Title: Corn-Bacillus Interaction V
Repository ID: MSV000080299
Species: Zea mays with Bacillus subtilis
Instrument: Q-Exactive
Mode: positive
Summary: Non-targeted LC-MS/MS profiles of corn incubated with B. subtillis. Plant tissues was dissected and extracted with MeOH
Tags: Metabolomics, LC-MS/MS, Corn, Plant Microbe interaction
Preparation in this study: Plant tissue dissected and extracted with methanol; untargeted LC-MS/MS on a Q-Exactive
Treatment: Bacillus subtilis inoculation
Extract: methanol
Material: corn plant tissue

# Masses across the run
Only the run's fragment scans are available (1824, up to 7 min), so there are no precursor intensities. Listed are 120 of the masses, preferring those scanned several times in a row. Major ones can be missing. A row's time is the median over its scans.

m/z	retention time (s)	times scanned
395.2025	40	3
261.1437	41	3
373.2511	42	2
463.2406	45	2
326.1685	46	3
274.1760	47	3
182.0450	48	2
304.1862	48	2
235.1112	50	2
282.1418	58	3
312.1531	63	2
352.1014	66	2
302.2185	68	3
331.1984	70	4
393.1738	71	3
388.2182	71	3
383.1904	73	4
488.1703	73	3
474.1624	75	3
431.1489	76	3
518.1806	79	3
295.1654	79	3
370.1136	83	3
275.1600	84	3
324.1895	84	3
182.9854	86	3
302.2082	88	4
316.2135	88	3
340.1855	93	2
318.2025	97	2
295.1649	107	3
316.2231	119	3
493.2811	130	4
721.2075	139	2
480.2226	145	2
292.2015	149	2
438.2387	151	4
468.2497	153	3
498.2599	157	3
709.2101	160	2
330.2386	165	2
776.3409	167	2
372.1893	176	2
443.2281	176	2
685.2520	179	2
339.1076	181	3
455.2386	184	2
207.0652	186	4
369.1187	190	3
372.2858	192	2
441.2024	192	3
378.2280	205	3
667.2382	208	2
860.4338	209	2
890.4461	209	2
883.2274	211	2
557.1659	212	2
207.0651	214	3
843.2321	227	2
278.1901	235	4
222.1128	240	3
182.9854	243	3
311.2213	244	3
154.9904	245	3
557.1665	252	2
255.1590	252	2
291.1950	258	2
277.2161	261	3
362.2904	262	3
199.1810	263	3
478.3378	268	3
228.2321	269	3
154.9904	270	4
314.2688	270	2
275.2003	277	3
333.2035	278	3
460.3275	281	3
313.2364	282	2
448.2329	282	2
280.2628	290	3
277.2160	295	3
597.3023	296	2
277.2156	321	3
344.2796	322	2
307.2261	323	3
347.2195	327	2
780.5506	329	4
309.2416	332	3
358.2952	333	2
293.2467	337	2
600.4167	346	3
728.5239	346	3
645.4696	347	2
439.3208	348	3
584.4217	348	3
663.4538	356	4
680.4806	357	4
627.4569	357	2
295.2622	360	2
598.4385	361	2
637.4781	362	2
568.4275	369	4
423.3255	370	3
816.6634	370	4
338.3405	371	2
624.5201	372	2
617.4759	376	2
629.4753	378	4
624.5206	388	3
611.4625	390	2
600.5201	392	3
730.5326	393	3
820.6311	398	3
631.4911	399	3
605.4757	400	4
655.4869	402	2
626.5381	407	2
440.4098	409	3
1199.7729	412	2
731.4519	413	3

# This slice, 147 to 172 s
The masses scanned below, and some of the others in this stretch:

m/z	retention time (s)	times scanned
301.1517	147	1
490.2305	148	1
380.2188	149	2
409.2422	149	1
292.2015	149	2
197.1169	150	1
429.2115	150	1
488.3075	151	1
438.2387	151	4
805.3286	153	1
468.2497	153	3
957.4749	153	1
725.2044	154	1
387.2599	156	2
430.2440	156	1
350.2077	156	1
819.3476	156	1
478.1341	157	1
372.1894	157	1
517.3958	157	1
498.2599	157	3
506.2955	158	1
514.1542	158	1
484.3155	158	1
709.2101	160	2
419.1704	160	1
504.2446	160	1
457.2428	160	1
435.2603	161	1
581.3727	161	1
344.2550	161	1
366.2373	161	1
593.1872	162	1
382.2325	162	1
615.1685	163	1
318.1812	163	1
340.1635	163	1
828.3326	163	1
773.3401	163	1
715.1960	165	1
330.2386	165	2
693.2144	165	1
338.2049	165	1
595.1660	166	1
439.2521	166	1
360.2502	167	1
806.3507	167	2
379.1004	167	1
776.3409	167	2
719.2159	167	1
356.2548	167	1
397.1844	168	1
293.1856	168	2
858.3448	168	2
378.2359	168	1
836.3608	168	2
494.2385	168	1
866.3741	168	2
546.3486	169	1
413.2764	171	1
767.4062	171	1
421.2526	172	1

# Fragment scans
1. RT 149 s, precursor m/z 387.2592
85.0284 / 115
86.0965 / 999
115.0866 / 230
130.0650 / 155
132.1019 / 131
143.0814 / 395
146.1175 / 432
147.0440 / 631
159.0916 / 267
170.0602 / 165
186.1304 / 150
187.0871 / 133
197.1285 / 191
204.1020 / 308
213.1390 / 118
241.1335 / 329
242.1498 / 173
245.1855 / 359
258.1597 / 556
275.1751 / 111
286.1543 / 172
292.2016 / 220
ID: Ion formula C18H35N4O5+; adduct and structure open. Another ion of the same compound would help confirm this. Confidence 0.91.
Peak assignments:
- 85.0284: C4H5O2+
- 86.0965: C5H12N+
- 115.0866: C5H11N2O+
- 130.0650: C9H8N+
- 132.1019: C6H14NO2+
- 143.0814: C6H11N2O2+
- 146.1175: C7H16NO2+
- 147.0440: C9H7O2+
- 159.0916: C10H11N2+
- 170.0602: C11H8NO+
- 187.0871: C11H11N2O+
- 197.1285: C10H17N2O2+ (C8H18N2O3 lost)
- 204.1020: C12H14NO2+
- 241.1335: C15H17N2O+
- 242.1498: C11H20N3O3+ (C7H15NO2 lost)
- 245.1855: C12H25N2O3+ (C6H10N2O2 lost)
- 258.1597: C15H20N3O+
- 275.1751: C16H23N2O2+
- 286.1543: C13H22N2O5+•
- 292.2016: C16H26N3O2+

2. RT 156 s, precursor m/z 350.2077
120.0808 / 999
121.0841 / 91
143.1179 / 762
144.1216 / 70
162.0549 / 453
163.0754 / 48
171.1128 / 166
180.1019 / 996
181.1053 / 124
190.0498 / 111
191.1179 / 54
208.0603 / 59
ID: C18H28N3O4+; most likely C18H27N3O4 as [M+H]+. No structure assigned. Confidence 1.00.
Ranked candidates for C18H27N3O4 [M+H]+:
- COC(=O)C(Cc1ccccc1)NC(=O)C(NC(=O)C(C)N)C(C)C (in silico), p=0.14
- none of these, p=0.86
Peak assignments:
- 120.0808: C8H10N+
- 143.1179: C7H15N2O+
- 162.0549: C9H8NO2+ (C9H20N2O2 lost)
- 163.0754: C10H11O2+ (C8H17N3O2 lost)
- 171.1128: C8H15N2O2+ (C10H13NO2 lost)
- 180.1019: C10H14NO2+ (C8H14N2O2 lost)
- 190.0498: C10H8NO3+ (C8H20N2O lost)
- 191.1179: C11H15N2O+ (C7H13NO3 lost)
- 208.0603: C10H10NO4+ (C8H18N2 lost)

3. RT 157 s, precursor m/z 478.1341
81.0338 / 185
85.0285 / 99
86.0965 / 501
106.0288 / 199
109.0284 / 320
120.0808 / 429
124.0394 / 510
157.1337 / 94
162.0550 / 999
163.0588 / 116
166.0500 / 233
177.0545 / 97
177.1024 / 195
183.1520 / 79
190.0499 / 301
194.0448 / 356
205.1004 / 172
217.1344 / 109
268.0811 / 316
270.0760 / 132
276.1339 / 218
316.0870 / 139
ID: Ion formula probably C22H24NO11+. Confidence 0.65.
Peak assignments:
- 81.0338: C5H5O+
- 85.0285: C4H5O2+
- 86.0965: C5H12N+
- 106.0288: C6H4NO+
- 109.0284: C6H5O2+
- 120.0808: C8H10N+
- 124.0394: C6H6NO2+
- 162.0550: C9H8NO2+
- 166.0500: C8H8NO3+
- 177.0545: C10H9O3+
- 190.0499: C10H8NO3+
- 194.0448: C9H8NO4+
- 205.1004: C16H13+
- 268.0811: C12H14NO6+
- 270.0760: C15H12NO4+
- 276.1339: C16H20O4+•

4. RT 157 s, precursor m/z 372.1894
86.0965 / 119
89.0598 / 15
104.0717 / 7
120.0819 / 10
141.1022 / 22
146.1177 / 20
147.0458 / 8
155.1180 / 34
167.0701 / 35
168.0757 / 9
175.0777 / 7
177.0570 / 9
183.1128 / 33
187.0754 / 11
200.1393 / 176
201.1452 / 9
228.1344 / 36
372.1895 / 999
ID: Elutes with scan 2, and the two masses fit one molecule, C18H27N3O4, as [M+H]+ there and [M+Na]+ here. The ion is then C18H27N3NaO4+.
Peak assignments:
- 86.0965: C5H12N+
- 104.0717: C4H10NO2+
- 120.0819: C8H10N+
- 141.1022: C7H13N2O+
- 146.1177: C7H16NO2+
- 155.1180: C8H15N2O+
- 167.0701: C9H11O3+
- 183.1128: C9H15N2O2+ (C9H12NNaO2 lost)
- 187.0754: C12H11O2+ (C6H16N3NaO2 lost)
- 200.1393: C9H18N3O2+ (C9H9NaO2 lost)
- 372.1895: precursor

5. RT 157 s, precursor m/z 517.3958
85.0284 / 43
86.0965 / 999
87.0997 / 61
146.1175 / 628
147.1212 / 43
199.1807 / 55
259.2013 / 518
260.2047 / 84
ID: Ion formula C26H53N4O6+; adduct and structure open. Confidence 0.98.
Peak assignments:
- 85.0284: C4H5O2+
- 86.0965: C5H12N+
- 146.1175: C7H16NO2+
- 199.1807: C11H23N2O+
- 259.2013: C13H27N2O3+

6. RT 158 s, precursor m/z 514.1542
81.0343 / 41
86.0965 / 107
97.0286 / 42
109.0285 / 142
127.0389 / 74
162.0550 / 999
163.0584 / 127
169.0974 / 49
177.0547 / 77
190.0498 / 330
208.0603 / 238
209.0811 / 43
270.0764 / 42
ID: Ion formula C22H28NO13+; adduct and structure open. Confidence 0.97.
Peak assignments:
- 81.0343: C5H5O+
- 86.0965: C5H12N+
- 97.0286: C5H5O2+
- 109.0285: C6H5O2+
- 127.0389: C6H7O3+
- 162.0550: C9H8NO2+
- 177.0547: C10H9O3+
- 190.0498: C10H8NO3+
- 208.0603: C10H10NO4+
- 209.0811: C11H13O4+
- 270.0764: C15H12NO4+

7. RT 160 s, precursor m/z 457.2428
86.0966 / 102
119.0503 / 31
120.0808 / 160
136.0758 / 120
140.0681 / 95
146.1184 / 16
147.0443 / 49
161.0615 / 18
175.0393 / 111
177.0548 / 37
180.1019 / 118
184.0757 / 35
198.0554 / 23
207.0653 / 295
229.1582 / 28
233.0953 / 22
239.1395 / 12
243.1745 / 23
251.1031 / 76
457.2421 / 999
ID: C22H34N4NaO5+; most likely C22H34N4O5 as [M+Na]+. No structure assigned. Another ion of the same compound would help confirm this. Confidence 0.91.
Peak assignments:
- 86.0966: C5H12N+
- 119.0503: C8H7O+
- 120.0808: C8H10N+
- 136.0758: C8H10NO+
- 140.0681: C5H11NNaO2+
- 146.1184: C7H16NO2+
- 147.0443: C9H7O2+
- 175.0393: C10H7O3+
- 177.0548: C10H9O3+
- 180.1019: C10H14NO2+
- 184.0757: C12H10NO+
- 198.0554: C12H8NO2+
- 229.1582: C16H21O+
- 243.1745: C17H23O+
- 457.2421: precursor

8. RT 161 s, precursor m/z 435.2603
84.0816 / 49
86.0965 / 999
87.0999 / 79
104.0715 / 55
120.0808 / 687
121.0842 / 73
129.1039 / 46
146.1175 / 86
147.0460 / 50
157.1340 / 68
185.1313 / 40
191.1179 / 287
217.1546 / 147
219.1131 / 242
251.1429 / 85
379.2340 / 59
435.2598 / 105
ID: Comes out with scan 7, and together they fit one molecule, C22H34N4O5, as [M+Na]+ there and [M+H]+ here. The ion is then C22H35N4O5+.
Peak assignments:
- 84.0816: C5H10N+
- 86.0965: C5H12N+
- 104.0715: C4H10NO2+
- 120.0808: C8H10N+
- 146.1175: C7H16NO2+
- 157.1340: C8H17N2O+
- 185.1313: C14H17+
- 191.1179: C11H15N2O+
- 217.1546: C10H21N2O3+
- 219.1131: C12H15N2O2+
- 379.2340: C19H31N4O4+ (C3H4O lost)
- 435.2598: precursor

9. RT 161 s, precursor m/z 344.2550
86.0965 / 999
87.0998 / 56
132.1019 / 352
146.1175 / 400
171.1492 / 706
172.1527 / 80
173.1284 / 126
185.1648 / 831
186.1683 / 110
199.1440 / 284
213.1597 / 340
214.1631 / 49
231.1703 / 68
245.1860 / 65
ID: C17H34N3O4+; most likely C17H33N3O4 as [M+H]+. No structure assigned. Confidence 0.96.
Peak assignments:
- 86.0965: C5H12N+
- 132.1019: C6H14NO2+
- 146.1175: C7H16NO2+ (C10H18N2O2 lost)
- 171.1492: C9H19N2O+ (C8H15NO3 lost)
- 173.1284: C8H17N2O2+ (C9H17NO2 lost)
- 185.1648: C10H21N2O+ (C7H13NO3 lost)
- 199.1440: C10H19N2O2+ (C7H15NO2 lost)
- 213.1597: C11H21N2O2+ (C6H13NO2 lost)
- 231.1703: C11H23N2O3+ (C6H11NO lost)
- 245.1860: C12H25N2O3+ (C5H9NO lost)

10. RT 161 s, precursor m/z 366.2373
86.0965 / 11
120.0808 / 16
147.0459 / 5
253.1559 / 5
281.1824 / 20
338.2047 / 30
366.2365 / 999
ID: Appears at about the same time as scan 9, and together they fit one molecule, C17H33N3O4, as [M+H]+ there and [M+Na]+ here. So this ion is probably C17H33N3NaO4+.
Peak assignments:
- 86.0965: C5H12N+
- 120.0808: C8H10N+
- 281.1824: C13H26N2NaO3+ (C4H7NO lost)
- 338.2047: C15H29N3NaO4+ (C2H4 lost)
- 366.2365: precursor

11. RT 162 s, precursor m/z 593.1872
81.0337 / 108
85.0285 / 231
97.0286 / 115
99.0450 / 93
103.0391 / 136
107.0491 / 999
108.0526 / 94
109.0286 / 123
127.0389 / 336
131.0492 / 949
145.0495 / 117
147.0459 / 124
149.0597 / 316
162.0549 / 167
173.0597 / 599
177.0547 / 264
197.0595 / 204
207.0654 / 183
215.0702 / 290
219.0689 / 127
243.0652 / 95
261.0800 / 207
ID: C28H33O14+; most likely C28H32O14 as [M+H]+. No structure assigned. Confidence 0.92.
Peak assignments:
- 81.0337: C5H5O+
- 85.0285: C4H5O2+
- 97.0286: C5H5O2+
- 99.0450: C5H7O2+
- 103.0391: C4H7O3+
- 107.0491: C7H7O+
- 109.0286: C6H5O2+
- 127.0389: C6H7O3+
- 131.0492: C9H7O+
- 145.0495: C6H9O4+
- 149.0597: C9H9O2+
- 173.0597: C11H9O2+
- 177.0547: C10H9O3+
- 197.0595: C13H9O2+
- 207.0654: C11H11O4+
- 215.0702: C13H11O3+
- 243.0652: C14H11O4+
- 261.0800: C7H17O10+

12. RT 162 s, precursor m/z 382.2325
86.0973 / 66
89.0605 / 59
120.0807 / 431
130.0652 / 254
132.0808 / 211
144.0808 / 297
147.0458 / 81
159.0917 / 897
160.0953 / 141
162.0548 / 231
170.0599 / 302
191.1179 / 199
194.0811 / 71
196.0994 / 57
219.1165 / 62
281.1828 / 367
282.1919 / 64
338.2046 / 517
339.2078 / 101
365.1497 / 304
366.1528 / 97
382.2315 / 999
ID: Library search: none. No formula scored well. Low-mass fragments fit 159.0917 C10H11N2+, 144.0808 C10H10N+, 132.0808 C9H10N+, 130.0652 C9H8N+, 120.0807 C8H10N+, 89.0605 C4H9O2+, 86.0973 C5H12N+.

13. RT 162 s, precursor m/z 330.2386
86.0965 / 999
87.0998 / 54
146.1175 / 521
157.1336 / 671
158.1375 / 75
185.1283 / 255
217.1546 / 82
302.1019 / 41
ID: C16H32N3O4+; most likely C16H31N3O4 as [M+H]+. No structure assigned. Confidence 0.99.
Peak assignments:
- 86.0965: C5H12N+
- 146.1175: C7H16NO2+ (C9H16N2O2 lost)
- 157.1336: C8H17N2O+ (C8H15NO3 lost)
- 185.1283: C9H17N2O2+ (C7H15NO2 lost)
- 217.1546: C10H21N2O3+ (C6H11NO lost)

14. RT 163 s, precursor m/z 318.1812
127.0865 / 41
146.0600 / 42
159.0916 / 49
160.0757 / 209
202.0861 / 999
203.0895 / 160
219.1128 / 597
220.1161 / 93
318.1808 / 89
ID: C17H24N3O3+; most likely C17H23N3O3 as [M+H]+. No structure assigned. Confidence 1.00.
Ranked candidates for C17H23N3O3 [M+H]+:
- COC(=O)C(Cc1c[nH]c2ccccc12)NC(=O)C(N)C(C)C (in silico), p=0.20
- none of these, p=0.80
Peak assignments:
- 127.0865: C6H11N2O+ (C11H13NO2 lost)
- 146.0600: C9H8NO+ (C8H16N2O2 lost)
- 159.0916: C10H11N2+ (C7H13NO3 lost)
- 160.0757: C10H10NO+ (C7H14N2O2 lost)
- 202.0861: C12H12NO2+ (C5H12N2O lost)
- 219.1128: C12H15N2O2+ (C5H9NO lost)
- 318.1808: precursor

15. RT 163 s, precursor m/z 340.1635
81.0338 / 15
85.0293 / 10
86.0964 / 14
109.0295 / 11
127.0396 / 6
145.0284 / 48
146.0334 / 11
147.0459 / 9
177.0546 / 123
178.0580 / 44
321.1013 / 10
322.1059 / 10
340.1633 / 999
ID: Comes out with scan 14, and together they fit one molecule, C17H23N3O3, as [M+H]+ there and [M+Na]+ here. So this ion is probably C17H23N3NaO3+.
Peak assignments:
- 81.0338: C5H5O+
- 85.0293: C4H5O2+
- 86.0964: C5H12N+
- 109.0295: C6H5O2+
- 127.0396: C6H7O3+
- 145.0284: C9H5O2+ (C8H18N3NaO lost)
- 177.0546: C10H9O3+ (C7H14N3Na lost)
- 340.1633: precursor

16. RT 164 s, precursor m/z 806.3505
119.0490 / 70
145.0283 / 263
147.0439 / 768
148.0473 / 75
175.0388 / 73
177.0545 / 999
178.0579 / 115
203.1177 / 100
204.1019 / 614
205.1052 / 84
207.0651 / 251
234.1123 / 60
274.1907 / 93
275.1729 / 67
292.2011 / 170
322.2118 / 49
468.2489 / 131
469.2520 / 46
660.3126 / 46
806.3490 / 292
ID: C42H52N3O13+; most likely C42H51N3O13 as [M+H]+. No structure assigned. Confidence 0.90.
Peak assignments:
- 119.0490: C8H7O+
- 145.0283: C9H5O2+
- 147.0439: C9H7O2+
- 175.0388: C10H7O3+
- 177.0545: C10H9O3+
- 203.1177: C12H15N2O+
- 204.1019: C12H14NO2+
- 207.0651: C11H11O4+
- 234.1123: C13H16NO3+
- 274.1907: C16H24N3O+
- 292.2011: C16H26N3O2+
- 322.2118: C17H28N3O3+
- 468.2489: C26H34N3O5+
- 806.3490: precursor

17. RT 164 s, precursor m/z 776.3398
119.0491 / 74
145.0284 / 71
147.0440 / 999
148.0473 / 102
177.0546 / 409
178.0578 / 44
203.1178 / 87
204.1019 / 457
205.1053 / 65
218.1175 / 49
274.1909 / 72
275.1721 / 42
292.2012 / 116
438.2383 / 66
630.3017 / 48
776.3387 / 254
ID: C41H50N3O12+; most likely C41H49N3O12 as [M+H]+. No structure assigned. Confidence 0.96.
Peak assignments:
- 119.0491: C8H7O+
- 145.0284: C9H5O2+
- 147.0440: C9H7O2+
- 177.0546: C10H9O3+
- 203.1178: C12H15N2O+
- 204.1019: C12H14NO2+
- 218.1175: C13H16NO2+
- 274.1909: C16H24N3O+
- 292.2012: C16H26N3O2+
- 438.2383: C25H32N3O4+
- 776.3387: precursor

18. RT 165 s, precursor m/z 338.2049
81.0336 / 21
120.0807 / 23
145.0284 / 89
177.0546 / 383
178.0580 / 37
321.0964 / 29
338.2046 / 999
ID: C15H29N3NaO4+; most likely C15H29N3O4 as [M+Na]+. No structure assigned. Another ion of the same compound would help confirm this. Confidence 0.92.
Peak assignments:
- 81.0336: C5H5O+
- 120.0807: C8H10N+
- 145.0284: C9H5O2+
- 177.0546: C10H9O3+
- 338.2046: precursor

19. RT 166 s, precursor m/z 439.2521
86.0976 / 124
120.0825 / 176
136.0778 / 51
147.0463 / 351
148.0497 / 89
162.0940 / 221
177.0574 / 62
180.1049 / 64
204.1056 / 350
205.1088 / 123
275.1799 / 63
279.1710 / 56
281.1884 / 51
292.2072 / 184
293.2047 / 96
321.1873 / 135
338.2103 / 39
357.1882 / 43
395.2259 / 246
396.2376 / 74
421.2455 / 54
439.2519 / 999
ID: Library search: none. No formula scored well. Low-mass fragments fit 86.0976 C5H12N+.

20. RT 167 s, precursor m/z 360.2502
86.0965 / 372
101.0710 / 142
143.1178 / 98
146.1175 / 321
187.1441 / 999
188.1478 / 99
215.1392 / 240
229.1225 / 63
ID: C17H34N3O5+; most likely C17H33N3O5 as [M+H]+. No structure assigned. Confidence 0.98.
Peak assignments:
- 86.0965: C5H12N+
- 101.0710: C4H9N2O+
- 143.1178: C7H15N2O+
- 146.1175: C7H16NO2+
- 187.1441: C9H19N2O2+ (C8H15NO3 lost)
- 215.1392: C10H19N2O3+ (C7H15NO2 lost)

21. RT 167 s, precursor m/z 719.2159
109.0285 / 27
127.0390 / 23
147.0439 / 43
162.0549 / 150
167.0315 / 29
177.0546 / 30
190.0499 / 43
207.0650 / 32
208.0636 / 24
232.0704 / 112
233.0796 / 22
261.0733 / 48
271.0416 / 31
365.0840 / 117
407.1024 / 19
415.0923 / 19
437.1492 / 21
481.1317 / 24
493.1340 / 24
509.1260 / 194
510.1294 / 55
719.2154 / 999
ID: C32H40NaO17+; most likely C32H40O17 as [M+Na]+. No structure assigned. Confidence 0.96.
Peak assignments:
- 109.0285: C6H5O2+
- 127.0390: C6H7O3+
- 147.0439: C9H7O2+
- 167.0315: C6H8NaO4+
- 177.0546: C10H9O3+
- 207.0650: C11H11O4+
- 232.0704: C11H13NaO4+•
- 261.0733: C12H14NaO5+
- 271.0416: C9H12NaO8+
- 365.0840: C15H18NaO9+
- 407.1024: C12H23O15+
- 415.0923: C10H23O17+
- 437.1492: C14H29O15+
- 719.2154: precursor

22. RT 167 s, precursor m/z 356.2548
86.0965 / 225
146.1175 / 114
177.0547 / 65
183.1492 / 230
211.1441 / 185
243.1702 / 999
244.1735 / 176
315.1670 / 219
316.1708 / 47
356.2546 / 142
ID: C18H34N3O4+; most likely C18H33N3O4 as [M+H]+. No structure assigned. Confidence 0.96.
Peak assignments:
- 86.0965: C5H12N+
- 146.1175: C7H16NO2+
- 177.0547: C10H9O3+
- 183.1492: C10H19N2O+ (C8H15NO3 lost)
- 211.1441: C11H19N2O2+ (C7H15NO2 lost)
- 243.1702: C12H23N2O3+ (C6H11NO lost)
- 356.2546: precursor

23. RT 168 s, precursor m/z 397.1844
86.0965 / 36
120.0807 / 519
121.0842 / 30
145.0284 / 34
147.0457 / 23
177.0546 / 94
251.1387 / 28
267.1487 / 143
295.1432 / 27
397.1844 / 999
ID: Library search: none. No formula scored well. Low-mass fragments fit 120.0807 C8H10N+, 86.0965 C5H12N+.

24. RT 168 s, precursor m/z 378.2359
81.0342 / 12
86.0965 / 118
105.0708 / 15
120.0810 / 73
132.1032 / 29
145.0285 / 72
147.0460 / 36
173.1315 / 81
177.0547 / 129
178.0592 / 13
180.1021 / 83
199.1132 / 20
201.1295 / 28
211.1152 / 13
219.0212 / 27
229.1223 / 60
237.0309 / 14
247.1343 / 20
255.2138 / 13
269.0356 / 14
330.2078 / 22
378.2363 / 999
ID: Elutes with scan 22, and together they fit one molecule, C18H33N3O4, as [M+H]+ there and [M+Na]+ here. From this scan alone: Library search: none. No formula scored well. Low-mass fragments fit 120.0810 C8H10N+, 105.0708 C8H9+, 86.0965 C5H12N+, 81.0342 C5H5O+.

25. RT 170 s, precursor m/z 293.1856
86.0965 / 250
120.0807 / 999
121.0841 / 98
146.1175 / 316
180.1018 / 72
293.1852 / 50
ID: C16H25N2O3+; most likely C16H24N2O3 as [M+H]+. No structure assigned. Confidence 1.00.
Ranked candidates for C16H24N2O3 [M+H]+:
- COC(=O)C(CC(C)C)NC(=O)C(N)Cc1ccccc1, p=0.46
- COC(=O)C(Cc1ccccc1)NC(=O)C(N)CC(C)C, p=0.07
- CCC(C)C(NC(=O)C(N)Cc1ccccc1)C(=O)OC (in silico), p=0.03
- none of these, p=0.44
Peak assignments:
- 86.0965: C5H12N+
- 120.0807: C8H10N+ (C8H15NO3 lost)
- 146.1175: C7H16NO2+ (C9H9NO lost)
- 180.1018: C10H14NO2+ (C6H11NO lost)
- 293.1852: precursor

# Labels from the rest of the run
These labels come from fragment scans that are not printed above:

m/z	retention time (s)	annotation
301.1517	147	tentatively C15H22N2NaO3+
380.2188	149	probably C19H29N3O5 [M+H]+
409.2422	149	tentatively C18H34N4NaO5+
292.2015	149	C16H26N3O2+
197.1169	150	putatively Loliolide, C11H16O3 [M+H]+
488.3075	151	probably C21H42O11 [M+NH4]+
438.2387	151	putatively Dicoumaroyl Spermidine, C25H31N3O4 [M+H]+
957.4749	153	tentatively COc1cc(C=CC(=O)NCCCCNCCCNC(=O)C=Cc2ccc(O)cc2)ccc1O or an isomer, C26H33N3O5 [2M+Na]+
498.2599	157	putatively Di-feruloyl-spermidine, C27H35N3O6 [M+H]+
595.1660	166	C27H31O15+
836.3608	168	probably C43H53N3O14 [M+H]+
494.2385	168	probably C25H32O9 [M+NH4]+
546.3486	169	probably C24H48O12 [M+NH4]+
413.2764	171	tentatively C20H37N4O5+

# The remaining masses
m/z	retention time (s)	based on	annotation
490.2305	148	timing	probably [M+Na]+ of the molecule that gives 957.4749 (C26H33N3O5)
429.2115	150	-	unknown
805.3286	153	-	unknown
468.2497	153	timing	probably [M+H]+ of the molecule that gives 957.4749 (C26H33N3O5)
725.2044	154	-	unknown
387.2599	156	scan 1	probably C18H35N4O5+
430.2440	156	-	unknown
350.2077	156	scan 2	probably C18H27N3O4 [M+H]+
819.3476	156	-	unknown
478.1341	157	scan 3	tentatively C22H24NO11+
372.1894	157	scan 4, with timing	probably [M+Na]+ of the molecule that gives 350.2077 (C18H27N3O4)
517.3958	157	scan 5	C26H53N4O6+
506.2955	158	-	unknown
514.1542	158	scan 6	C22H28NO13+
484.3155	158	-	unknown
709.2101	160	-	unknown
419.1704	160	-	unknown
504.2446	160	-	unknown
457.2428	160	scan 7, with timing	probably [M+Na]+ of the molecule that gives 435.2603 (C22H34N4O5)
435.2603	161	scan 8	probably C22H34N4O5 [M+H]+
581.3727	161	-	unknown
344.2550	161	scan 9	probably C17H33N3O4 [M+H]+
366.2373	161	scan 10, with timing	probably [M+Na]+ of the molecule that gives 344.2550 (C17H33N3O4)
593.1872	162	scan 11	probably C28H32O14 [M+H]+
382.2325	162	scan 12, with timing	probably [M+Na]+ of the molecule that gives 360.2502 (C17H33N3O5)
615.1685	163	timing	probably [M+Na]+ of the molecule that gives 593.1872 (C28H32O14)
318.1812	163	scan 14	probably C17H23N3O3 [M+H]+
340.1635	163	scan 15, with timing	probably [M+Na]+ of the molecule that gives 318.1812 (C17H23N3O3)
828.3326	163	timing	probably [M+Na]+ of the molecule that gives 806.3507 (C42H51N3O13)
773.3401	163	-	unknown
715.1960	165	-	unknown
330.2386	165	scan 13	probably C16H31N3O4 [M+H]+
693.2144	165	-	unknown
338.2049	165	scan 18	probably C15H29N3O4 [M+Na]+
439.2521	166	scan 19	unknown
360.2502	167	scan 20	probably C17H33N3O5 [M+H]+
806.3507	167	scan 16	probably C42H51N3O13 [M+H]+
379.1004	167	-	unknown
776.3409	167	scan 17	probably C41H49N3O12 [M+H]+
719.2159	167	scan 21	probably C32H40O17 [M+Na]+
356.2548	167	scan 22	probably C18H33N3O4 [M+H]+
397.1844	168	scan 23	unknown
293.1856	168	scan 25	probably C16H24N2O3 [M+H]+
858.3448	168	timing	probably [M+Na]+ of the molecule that gives 836.3608 (C43H53N3O14)
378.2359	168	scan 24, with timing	probably [M+Na]+ of the molecule that gives 356.2548 (C18H33N3O4)
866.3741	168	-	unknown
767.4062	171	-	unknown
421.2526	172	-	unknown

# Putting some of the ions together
- At 153 s, 3 masses probably come from one molecule, tentatively COc1cc(C=CC(=O)NCCCCNCCCNC(=O)C=Cc2ccc(O)cc2)ccc1O or an isomer (C26H33N3O5): 957.4749 [2M+Na]+, 468.2497 [M+H]+ and 490.2305 [M+Na]+.
- At 156 s, 2 masses probably come from one molecule, C18H27N3O4: 350.2077 [M+H]+ and 372.1894 [M+Na]+.
- At 161 s, 2 masses probably come from one molecule, C22H34N4O5: 435.2603 [M+H]+ and 457.2428 [M+Na]+.
- At 161 s, 2 masses probably come from one molecule, C17H33N3O4: 344.2550 [M+H]+ and 366.2373 [M+Na]+.
- At 162 s, 2 masses probably come from one molecule, C28H32O14: 593.1872 [M+H]+ and 615.1685 [M+Na]+.
- At 163 s, 2 masses probably come from one molecule, C17H23N3O3: 318.1812 [M+H]+ and 340.1635 [M+Na]+.
- At 167 s, 2 masses probably come from one molecule, C17H33N3O5: 360.2502 [M+H]+ and 382.2325 [M+Na]+.
- At 167 s, 2 masses probably come from one molecule, C42H51N3O13: 806.3507 [M+H]+ and 828.3326 [M+Na]+.
- At 167 s, 2 masses probably come from one molecule, C18H33N3O4: 356.2548 [M+H]+ and 378.2359 [M+Na]+.
- At 168 s, 2 masses probably come from one molecule, C43H53N3O14: 836.3608 [M+H]+ and 858.3448 [M+Na]+.